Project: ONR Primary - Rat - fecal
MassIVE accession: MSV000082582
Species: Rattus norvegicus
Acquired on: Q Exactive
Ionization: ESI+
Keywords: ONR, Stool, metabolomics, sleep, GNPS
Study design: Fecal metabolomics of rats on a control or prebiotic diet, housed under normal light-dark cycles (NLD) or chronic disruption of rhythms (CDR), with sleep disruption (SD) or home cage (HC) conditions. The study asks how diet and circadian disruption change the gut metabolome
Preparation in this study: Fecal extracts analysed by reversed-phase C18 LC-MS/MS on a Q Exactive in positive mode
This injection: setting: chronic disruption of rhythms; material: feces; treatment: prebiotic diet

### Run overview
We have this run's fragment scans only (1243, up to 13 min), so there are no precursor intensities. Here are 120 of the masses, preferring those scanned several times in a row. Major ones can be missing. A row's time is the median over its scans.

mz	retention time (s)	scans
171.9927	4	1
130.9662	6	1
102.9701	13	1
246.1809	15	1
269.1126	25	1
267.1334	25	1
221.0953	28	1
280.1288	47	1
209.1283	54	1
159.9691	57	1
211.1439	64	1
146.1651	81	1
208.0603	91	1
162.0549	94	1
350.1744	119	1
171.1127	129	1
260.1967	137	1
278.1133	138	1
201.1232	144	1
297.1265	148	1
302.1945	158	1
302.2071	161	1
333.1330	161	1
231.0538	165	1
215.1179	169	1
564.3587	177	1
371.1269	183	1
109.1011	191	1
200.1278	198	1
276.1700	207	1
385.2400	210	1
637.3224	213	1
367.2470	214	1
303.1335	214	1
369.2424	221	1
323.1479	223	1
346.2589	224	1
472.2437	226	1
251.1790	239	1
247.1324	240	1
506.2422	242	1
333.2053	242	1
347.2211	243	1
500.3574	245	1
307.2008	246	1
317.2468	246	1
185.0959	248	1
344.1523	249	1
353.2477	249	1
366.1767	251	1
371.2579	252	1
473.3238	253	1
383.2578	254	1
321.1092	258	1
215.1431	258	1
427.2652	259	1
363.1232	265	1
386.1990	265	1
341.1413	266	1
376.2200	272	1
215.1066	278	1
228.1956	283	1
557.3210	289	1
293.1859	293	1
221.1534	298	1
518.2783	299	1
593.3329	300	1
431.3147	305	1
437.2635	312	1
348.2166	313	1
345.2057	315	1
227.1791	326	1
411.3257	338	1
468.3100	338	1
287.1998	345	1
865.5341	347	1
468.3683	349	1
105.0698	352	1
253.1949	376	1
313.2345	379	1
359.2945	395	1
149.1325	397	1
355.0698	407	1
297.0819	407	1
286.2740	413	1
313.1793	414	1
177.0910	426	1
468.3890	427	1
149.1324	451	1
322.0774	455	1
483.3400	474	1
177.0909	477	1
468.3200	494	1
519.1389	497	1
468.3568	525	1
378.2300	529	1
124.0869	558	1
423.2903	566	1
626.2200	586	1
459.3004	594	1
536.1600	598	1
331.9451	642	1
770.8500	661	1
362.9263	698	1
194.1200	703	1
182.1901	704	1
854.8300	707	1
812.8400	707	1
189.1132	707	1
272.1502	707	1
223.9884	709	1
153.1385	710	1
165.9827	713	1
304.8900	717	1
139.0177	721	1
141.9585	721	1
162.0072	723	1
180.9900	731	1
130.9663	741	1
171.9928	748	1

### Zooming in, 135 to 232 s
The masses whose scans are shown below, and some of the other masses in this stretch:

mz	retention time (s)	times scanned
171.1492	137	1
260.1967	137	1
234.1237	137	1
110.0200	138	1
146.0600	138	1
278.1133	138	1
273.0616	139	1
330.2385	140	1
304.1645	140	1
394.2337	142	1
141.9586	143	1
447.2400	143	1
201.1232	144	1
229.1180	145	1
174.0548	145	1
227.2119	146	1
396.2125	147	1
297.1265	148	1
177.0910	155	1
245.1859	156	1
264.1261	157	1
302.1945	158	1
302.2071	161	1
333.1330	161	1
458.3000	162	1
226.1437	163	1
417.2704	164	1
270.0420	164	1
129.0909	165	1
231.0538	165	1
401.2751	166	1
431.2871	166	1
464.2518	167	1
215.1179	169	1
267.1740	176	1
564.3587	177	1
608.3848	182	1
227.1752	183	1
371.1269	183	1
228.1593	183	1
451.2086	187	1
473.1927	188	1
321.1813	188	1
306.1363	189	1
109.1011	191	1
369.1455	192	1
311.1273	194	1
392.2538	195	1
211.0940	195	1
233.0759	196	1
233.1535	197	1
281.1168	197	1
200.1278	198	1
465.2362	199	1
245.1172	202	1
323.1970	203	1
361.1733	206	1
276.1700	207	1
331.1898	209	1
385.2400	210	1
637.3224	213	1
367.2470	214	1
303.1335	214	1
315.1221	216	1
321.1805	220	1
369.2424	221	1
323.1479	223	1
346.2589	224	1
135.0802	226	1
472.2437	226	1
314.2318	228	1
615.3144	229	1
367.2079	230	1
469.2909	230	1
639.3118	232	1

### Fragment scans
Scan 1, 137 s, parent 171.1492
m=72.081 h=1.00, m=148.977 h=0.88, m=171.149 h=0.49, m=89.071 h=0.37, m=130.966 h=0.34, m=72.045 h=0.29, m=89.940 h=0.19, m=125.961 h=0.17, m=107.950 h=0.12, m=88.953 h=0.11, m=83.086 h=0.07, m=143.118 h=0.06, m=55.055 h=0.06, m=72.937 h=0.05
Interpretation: Assigned ions: 89.071 C3H9N2O+, 72.081 C4H10N+, 72.045 C3H6NO+. [M+H]+ of C9H18N2O; best candidate, uncertain: 3-Cyclohexyl-1,1-dimethylurea, CN(C)C(=O)NC1CCCCC1.

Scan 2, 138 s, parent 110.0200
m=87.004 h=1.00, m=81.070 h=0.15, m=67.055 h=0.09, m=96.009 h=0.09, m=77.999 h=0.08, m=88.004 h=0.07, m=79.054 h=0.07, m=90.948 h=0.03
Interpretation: Reads as inorganic or metal-containing ion. This scan alone may not settle the call.

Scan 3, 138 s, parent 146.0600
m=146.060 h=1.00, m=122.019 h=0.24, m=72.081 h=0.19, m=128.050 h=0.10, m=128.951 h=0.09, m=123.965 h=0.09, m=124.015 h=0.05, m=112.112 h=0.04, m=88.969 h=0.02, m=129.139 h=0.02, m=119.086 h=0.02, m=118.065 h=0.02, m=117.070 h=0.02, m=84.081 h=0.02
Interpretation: Neutral losses: H2O to 128.050. Assigned product ions: 128.050 C9H6N+, 118.065 C8H8N+. Best ion formula, uncertain: C9H8NO+.

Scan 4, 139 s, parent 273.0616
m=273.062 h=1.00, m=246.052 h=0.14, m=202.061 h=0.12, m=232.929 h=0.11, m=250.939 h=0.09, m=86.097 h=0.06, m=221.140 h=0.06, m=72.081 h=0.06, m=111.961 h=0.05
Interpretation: Reads as metal adduct ion.

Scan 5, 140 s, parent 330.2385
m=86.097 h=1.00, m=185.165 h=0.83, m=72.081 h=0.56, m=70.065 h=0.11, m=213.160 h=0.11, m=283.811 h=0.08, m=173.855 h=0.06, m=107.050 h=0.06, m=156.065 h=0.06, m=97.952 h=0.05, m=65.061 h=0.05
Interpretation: Assigned product ions: 185.165 C10H21N2O+, 86.097 C5H12N+. Ion C16H32N3O4+, likely [M+H]+ of C16H31N3O4; structure open.
Structure candidates for C16H31N3O4 [M+H]+, most likely first:
  Leu-Val-Val, CC(C)CC(N)C(=O)NC(C(=O)NC(C(=O)O)C(C)C)C(C)C (11%)
  Ile-Val-Val, CCC(C)C(N)C(=O)NC(C(=O)NC(C(=O)O)C(C)C)C(C)C (5%)
  Val-Ile-Val, CCC(C)C(NC(=O)C(N)C(C)C)C(=O)NC(C(=O)O)C(C)C (5%)
  Val-Leu-Val, CC(C)CC(NC(=O)C(N)C(C)C)C(=O)NC(C(=O)O)C(C)C (3%)
  other (76%)

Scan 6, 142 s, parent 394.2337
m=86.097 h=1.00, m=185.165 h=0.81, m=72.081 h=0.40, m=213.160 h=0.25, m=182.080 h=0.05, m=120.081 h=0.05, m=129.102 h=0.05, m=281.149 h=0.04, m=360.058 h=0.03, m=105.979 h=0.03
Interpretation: Fragments: 185.165 C10H21N2O+, 86.097 C5H12N+, 72.081 C4H10N+. Tentatively Leu-Val-Tyr, CC(C)CC(N)C(=O)NC(C(=O)NC(Cc1ccc(O)cc1)C(=O)O)C(C)C or a related isomer (C20H31N3O5, [M+H]+). Class: Polypeptides.
Structure candidates for C20H31N3O5 [M+H]+, most likely first:
  Leu-Val-Tyr, CC(C)CC(N)C(=O)NC(C(=O)NC(Cc1ccc(O)cc1)C(=O)O)C(C)C (41%)
  Ile-Val-Tyr, CCC(C)C(N)C(=O)NC(C(=O)NC(Cc1ccc(O)cc1)C(=O)O)C(C)C (12%)
  other (47%)

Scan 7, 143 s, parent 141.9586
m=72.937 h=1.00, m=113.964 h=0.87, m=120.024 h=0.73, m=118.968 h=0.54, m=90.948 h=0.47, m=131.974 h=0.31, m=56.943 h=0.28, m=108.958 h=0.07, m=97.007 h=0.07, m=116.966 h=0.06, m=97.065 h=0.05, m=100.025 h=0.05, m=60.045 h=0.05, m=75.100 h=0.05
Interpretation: Reads as inorganic or metal-containing ion.

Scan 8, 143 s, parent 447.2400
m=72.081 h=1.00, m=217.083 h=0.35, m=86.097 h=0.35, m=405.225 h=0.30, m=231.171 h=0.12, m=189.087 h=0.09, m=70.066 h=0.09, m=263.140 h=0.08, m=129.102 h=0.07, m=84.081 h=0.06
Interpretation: Low-mass fragments fit 129.102 C6H13N2O+, 86.097 C5H12N+, 84.081 C5H10N+, 72.081 C4H10N+. No formula scored well. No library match.

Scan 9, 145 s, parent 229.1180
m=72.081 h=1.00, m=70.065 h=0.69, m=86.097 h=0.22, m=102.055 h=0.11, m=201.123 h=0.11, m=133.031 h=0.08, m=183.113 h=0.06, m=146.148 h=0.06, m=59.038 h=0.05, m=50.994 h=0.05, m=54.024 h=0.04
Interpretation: Fragments: 102.055 C4H8NO2+, 86.097 C5H12N+, 72.081 C4H10N+, 70.065 C4H8N+. Best ion formula, uncertain: C10H17N2O4+. Class: Carboxylic acids and derivatives.

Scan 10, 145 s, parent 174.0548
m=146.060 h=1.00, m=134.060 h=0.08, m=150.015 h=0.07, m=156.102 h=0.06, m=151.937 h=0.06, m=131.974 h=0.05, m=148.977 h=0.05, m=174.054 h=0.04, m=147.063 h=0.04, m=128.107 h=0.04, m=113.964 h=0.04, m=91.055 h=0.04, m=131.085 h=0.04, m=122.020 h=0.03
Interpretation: Ion C10H8NO2+, likely [M+H]+ of C10H7NO2; structure open.
Structure candidates for C10H7NO2 [M+H]+, most likely first:
  2-quinolinecarboxylic acid, O=C(O)c1ccc2ccccc2n1 (47%)
  other (53%)

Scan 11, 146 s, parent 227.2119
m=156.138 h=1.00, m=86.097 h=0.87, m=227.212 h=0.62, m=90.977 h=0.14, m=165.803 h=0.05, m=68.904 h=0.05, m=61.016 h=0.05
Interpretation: Fragments: 156.138 C9H18NO+, 86.097 C5H12N+. The ion is C13H27N2O+.

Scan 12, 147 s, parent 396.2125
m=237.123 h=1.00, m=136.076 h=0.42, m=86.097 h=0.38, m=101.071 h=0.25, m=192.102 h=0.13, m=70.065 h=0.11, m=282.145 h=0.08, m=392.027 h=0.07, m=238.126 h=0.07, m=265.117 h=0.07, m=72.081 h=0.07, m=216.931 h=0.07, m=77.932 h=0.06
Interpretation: Assigned product ions: 237.123 C12H17N2O3+, 192.102 C11H14NO2+, 136.076 C8H10NO+, 101.071 C4H9N2O+, 86.097 C5H12N+, 70.065 C4H8N+. Tentatively Thr-Tyr-Ile, CCC(C)C(NC(=O)C(Cc1ccc(O)cc1)NC(=O)C(N)C(C)O)C(=O)O or a related isomer (C19H29N3O6, [M+H]+).

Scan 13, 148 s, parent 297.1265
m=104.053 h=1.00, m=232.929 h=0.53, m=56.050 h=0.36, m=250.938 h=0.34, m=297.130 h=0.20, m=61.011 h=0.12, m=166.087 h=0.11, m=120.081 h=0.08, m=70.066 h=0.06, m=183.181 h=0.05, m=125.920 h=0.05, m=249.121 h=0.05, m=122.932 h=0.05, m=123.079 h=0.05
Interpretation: Fragments: 104.053 C4H10NS+, 56.050 C3H6N+. H-Met-Phe-OH, CSCCC(N)C(=O)NC(Cc1ccccc1)C(=O)O or a close isomer (C14H20N2O3S, [M+H]+). Class: Carboxylic acids and derivatives.
Structure candidates for C14H20N2O3S [M+H]+, most likely first:
  H-Met-Phe-OH, CSCCC(N)C(=O)NC(Cc1ccccc1)C(=O)O (48%)
  other (52%)

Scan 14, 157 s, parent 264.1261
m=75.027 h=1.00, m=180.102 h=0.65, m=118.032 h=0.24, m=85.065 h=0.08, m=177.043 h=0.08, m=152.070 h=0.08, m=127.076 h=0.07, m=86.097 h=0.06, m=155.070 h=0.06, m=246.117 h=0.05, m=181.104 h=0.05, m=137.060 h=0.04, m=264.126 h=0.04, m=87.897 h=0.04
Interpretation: Assigned product ions: 180.102 C10H14NO2+, 152.070 C8H10NO2+, 127.076 C7H11O2+, 118.032 C4H8NOS+, 85.065 C5H9O+, 75.027 C3H7S+. Ion C11H22NO4S+, likely [M+H]+ of C11H21NO4S; structure open.

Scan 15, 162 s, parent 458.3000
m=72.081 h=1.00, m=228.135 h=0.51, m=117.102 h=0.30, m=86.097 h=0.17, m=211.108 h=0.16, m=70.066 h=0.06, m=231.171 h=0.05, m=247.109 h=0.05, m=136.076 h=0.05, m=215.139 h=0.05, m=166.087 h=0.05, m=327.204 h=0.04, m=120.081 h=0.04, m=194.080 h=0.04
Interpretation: Low-mass fragments fit 117.102 C5H13N2O+, 86.097 C5H12N+, 72.081 C4H10N+, 70.066 C4H8N+. Tentative formulas, best first: C26H40N3O4+, score 0.10. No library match.

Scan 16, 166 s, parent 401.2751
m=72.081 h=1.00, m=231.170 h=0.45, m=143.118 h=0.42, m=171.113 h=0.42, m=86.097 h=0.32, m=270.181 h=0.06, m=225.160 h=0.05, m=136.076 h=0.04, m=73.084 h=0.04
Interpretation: Fragment formulas: 270.181 C13H24N3O3+, 231.170 C11H23N2O3+, 171.113 C8H15N2O2+, 143.118 C7H15N2O+, 86.097 C5H12N+, 72.081 C4H10N+. Ion C19H37N4O5+, likely [M+H]+ of C19H36N4O5; structure open.
Structure candidates for C19H36N4O5 [M+H]+, most likely first:
  CC(C)CC(NC(=O)C(NC(=O)C(C)NC(=O)C(N)C(C)C)C(C)C)C(=O)O (in silico) (14%)
  CCC(C)C(NC(=O)C(NC(=O)C(C)NC(=O)C(N)C(C)C)C(C)C)C(=O)O (11%)
  other (75%)

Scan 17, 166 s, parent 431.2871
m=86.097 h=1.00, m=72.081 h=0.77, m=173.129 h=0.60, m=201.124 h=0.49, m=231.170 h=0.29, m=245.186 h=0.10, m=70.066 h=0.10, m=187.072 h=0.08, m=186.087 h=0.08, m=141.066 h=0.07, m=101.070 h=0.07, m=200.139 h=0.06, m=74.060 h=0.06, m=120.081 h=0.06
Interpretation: Fragment formulas: 86.097 C5H12N+, 72.081 C4H10N+. Ion C20H39N4O6+, likely [M+H]+ of C20H38N4O6; structure open.

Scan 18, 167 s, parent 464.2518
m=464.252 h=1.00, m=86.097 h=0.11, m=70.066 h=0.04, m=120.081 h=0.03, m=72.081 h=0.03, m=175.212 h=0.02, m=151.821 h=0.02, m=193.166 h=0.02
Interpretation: Ion C25H35N3NaO4+, likely [M+Na]+ of C25H35N3O4; structure open. Another ion of the same compound would help confirm this.

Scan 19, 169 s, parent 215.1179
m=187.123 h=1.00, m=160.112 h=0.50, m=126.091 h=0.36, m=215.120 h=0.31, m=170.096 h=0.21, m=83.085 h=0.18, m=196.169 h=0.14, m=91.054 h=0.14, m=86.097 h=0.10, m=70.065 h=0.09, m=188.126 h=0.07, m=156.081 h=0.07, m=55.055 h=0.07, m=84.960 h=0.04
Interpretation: Assigned ions: 187.123 C12H15N2+, 170.096 C12H12N+, 160.112 C11H14N+, 126.091 C7H12NO+, 91.054 C7H7+, 83.085 C6H11+. The ion is C13H15N2O+.

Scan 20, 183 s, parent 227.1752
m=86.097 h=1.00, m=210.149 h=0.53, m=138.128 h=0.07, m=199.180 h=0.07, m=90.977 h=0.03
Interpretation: Fragment formulas: 210.149 C12H20NO2+, 138.128 C9H16N+, 86.097 C5H12N+. Ion C12H23N2O2+, likely [M+H]+ of C12H22N2O2; structure open.
Structure candidates for C12H22N2O2 [M+H]+, most likely first:
  Cyclo(L-leucyl-leucyl), CC(C)CC1NC(=O)C(CC(C)C)NC1=O (11%)
  other (89%)

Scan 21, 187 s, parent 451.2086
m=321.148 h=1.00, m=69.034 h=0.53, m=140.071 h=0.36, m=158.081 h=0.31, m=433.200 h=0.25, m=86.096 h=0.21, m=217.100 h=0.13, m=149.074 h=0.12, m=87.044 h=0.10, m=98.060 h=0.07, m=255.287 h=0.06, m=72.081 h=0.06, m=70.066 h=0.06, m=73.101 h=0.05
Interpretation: Neutral losses: H2O to 433.200. Low-mass fragments fit 158.081 C7H12NO3+, 140.071 C7H10NO2+, 87.044 C4H7O2+, 86.096 C5H12N+, 69.034 C4H5O+. No formula scored well. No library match.

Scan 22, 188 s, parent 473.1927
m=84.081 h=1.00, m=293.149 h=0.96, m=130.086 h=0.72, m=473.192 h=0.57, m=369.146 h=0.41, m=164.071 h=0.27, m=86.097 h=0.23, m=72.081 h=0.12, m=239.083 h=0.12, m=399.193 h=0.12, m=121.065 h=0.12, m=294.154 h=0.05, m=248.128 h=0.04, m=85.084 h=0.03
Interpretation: Neutral losses: C2H2O3 to 399.193. Low-mass fragments fit 130.086 C6H12NO2+, 121.065 C8H9O+, 86.097 C5H12N+, 84.081 C5H10N+, 72.081 C4H10N+. Tentative formulas, best first: C24H29N2O8+, score 0.09. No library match.

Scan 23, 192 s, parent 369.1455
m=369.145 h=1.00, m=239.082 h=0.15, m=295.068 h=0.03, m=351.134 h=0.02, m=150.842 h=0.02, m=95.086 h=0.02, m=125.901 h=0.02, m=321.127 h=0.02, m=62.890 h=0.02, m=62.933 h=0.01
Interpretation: Neutral losses: H2O to 351.134. Low-mass fragments fit 95.086 C7H11+. Tentative formulas, best first: C20H21N2O5+, score 0.33. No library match.

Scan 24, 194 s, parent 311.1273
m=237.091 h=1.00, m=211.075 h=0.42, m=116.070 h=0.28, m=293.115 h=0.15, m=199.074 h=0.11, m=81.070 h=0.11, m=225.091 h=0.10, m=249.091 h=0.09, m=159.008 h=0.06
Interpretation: Fragment formulas: 237.091 C16H13O2+, 225.091 C15H13O2+, 211.075 C14H11O2+, 81.070 C6H9+. The ion is C19H19O4+.
Structure candidates for C19H18O4 [M+H]+, most likely first:
  O=C1CCc2ccc(O)c(c2)-c2cc(ccc2O)CCC2OC12 (15%)
  O=C1Cc2ccc(O)c(c2)-c2cc(ccc2O)CCCC2OC12 (9%)
  O=C1C=CCCc2ccc(O)c(c2)-c2cc(ccc2O)CC1O (8%)
  O=C1C=CC(O)Cc2ccc(O)c(c2)-c2cc(ccc2O)CC1 (5%)
  other (63%)

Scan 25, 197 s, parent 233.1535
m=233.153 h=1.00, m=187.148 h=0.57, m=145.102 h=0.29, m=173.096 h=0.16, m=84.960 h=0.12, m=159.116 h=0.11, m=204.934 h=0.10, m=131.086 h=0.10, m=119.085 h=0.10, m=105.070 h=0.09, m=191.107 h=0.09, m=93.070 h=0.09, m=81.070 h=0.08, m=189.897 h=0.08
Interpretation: Peaks explained: 187.148 C14H19+, 173.096 C12H13O+, 145.102 C11H13+. The ion is C15H21O2+.

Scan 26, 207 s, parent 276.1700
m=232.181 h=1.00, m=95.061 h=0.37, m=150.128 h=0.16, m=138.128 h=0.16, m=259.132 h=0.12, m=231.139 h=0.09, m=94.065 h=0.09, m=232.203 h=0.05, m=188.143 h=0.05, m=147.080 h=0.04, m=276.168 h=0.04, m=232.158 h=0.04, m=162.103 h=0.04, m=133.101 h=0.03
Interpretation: Assigned ions: 232.181 C14H22N3+, 150.128 C10H16N+, 95.061 C5H7N2+. The ion is C15H22N3O2+.
Structure candidates for C15H21N3O2 [M+H]+, most likely first:
  CCCCCc1cccn1C(Cc1cnc[nH]1)C(=O)O (in silico) (12%)
  other (88%)

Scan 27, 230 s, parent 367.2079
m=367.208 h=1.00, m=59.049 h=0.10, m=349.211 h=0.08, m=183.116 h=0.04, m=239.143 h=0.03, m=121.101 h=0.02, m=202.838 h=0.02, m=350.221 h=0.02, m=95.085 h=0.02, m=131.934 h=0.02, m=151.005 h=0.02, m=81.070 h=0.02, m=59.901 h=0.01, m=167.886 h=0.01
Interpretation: Ion C18H32NaO6+, likely [M+Na]+ of C18H32O6; structure open. This scan alone may not settle the call.

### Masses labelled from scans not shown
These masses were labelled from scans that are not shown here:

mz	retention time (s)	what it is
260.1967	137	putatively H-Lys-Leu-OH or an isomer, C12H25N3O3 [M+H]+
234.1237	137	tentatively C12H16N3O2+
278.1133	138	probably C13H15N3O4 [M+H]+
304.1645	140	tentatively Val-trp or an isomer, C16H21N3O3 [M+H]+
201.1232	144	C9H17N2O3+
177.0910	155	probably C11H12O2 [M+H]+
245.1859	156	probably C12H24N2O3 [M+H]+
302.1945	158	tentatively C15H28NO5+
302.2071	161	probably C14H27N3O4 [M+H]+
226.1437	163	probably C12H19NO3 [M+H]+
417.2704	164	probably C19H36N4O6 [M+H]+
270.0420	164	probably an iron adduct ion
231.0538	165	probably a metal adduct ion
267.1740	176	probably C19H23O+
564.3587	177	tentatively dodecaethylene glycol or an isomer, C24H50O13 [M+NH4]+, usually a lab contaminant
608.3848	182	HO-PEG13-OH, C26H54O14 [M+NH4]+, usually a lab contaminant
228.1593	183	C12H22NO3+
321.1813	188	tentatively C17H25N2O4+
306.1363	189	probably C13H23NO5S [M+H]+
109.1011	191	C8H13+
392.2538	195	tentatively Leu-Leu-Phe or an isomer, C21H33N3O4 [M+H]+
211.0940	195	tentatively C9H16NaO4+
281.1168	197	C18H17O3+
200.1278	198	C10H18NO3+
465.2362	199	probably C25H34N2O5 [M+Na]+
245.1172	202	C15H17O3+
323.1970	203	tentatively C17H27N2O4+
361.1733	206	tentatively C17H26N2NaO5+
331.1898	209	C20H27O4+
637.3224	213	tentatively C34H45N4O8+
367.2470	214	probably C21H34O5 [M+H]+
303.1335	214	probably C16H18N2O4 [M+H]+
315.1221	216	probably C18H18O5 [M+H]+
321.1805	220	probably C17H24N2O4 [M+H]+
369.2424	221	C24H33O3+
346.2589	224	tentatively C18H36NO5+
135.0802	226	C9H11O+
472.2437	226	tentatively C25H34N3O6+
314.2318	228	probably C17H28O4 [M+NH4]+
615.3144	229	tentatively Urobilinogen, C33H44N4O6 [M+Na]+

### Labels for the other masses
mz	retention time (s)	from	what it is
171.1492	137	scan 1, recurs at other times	tentatively 3-Cyclohexyl-1,1-dimethylurea, C9H18N2O [M+H]+ (perhaps background, or a peak's tail)
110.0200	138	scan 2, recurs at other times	probably an inorganic or metal-containing ion (perhaps background, or a peak's tail)
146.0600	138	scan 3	tentatively C9H8NO+
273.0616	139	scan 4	probably a metal adduct ion
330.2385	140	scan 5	probably C16H31N3O4 [M+H]+
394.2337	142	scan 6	tentatively Leu-Val-Tyr or an isomer, C20H31N3O5 [M+H]+
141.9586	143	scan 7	probably an inorganic or metal-containing ion
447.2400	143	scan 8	unassigned
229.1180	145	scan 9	tentatively C10H17N2O4+
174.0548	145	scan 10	probably C10H7NO2 [M+H]+
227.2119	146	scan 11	C13H27N2O+
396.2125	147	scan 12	tentatively Thr-Tyr-Ile or an isomer, C19H29N3O6 [M+H]+
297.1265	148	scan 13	H-Met-Phe-OH or an isomer, C14H20N2O3S [M+H]+
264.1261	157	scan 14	probably C11H21NO4S [M+H]+
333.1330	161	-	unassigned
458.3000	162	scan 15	unassigned
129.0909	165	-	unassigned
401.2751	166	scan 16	probably C19H36N4O5 [M+H]+
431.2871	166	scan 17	probably C20H38N4O6 [M+H]+
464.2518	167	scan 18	probably C25H35N3O4 [M+Na]+
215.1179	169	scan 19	C13H15N2O+
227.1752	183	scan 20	probably C12H22N2O2 [M+H]+
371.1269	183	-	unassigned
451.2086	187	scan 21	unassigned
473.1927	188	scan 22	unassigned
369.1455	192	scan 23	unassigned
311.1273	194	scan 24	C19H19O4+
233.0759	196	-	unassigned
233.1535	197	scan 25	C15H21O2+
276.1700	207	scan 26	C15H22N3O2+
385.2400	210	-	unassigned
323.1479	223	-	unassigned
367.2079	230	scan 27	probably C18H32O6 [M+Na]+
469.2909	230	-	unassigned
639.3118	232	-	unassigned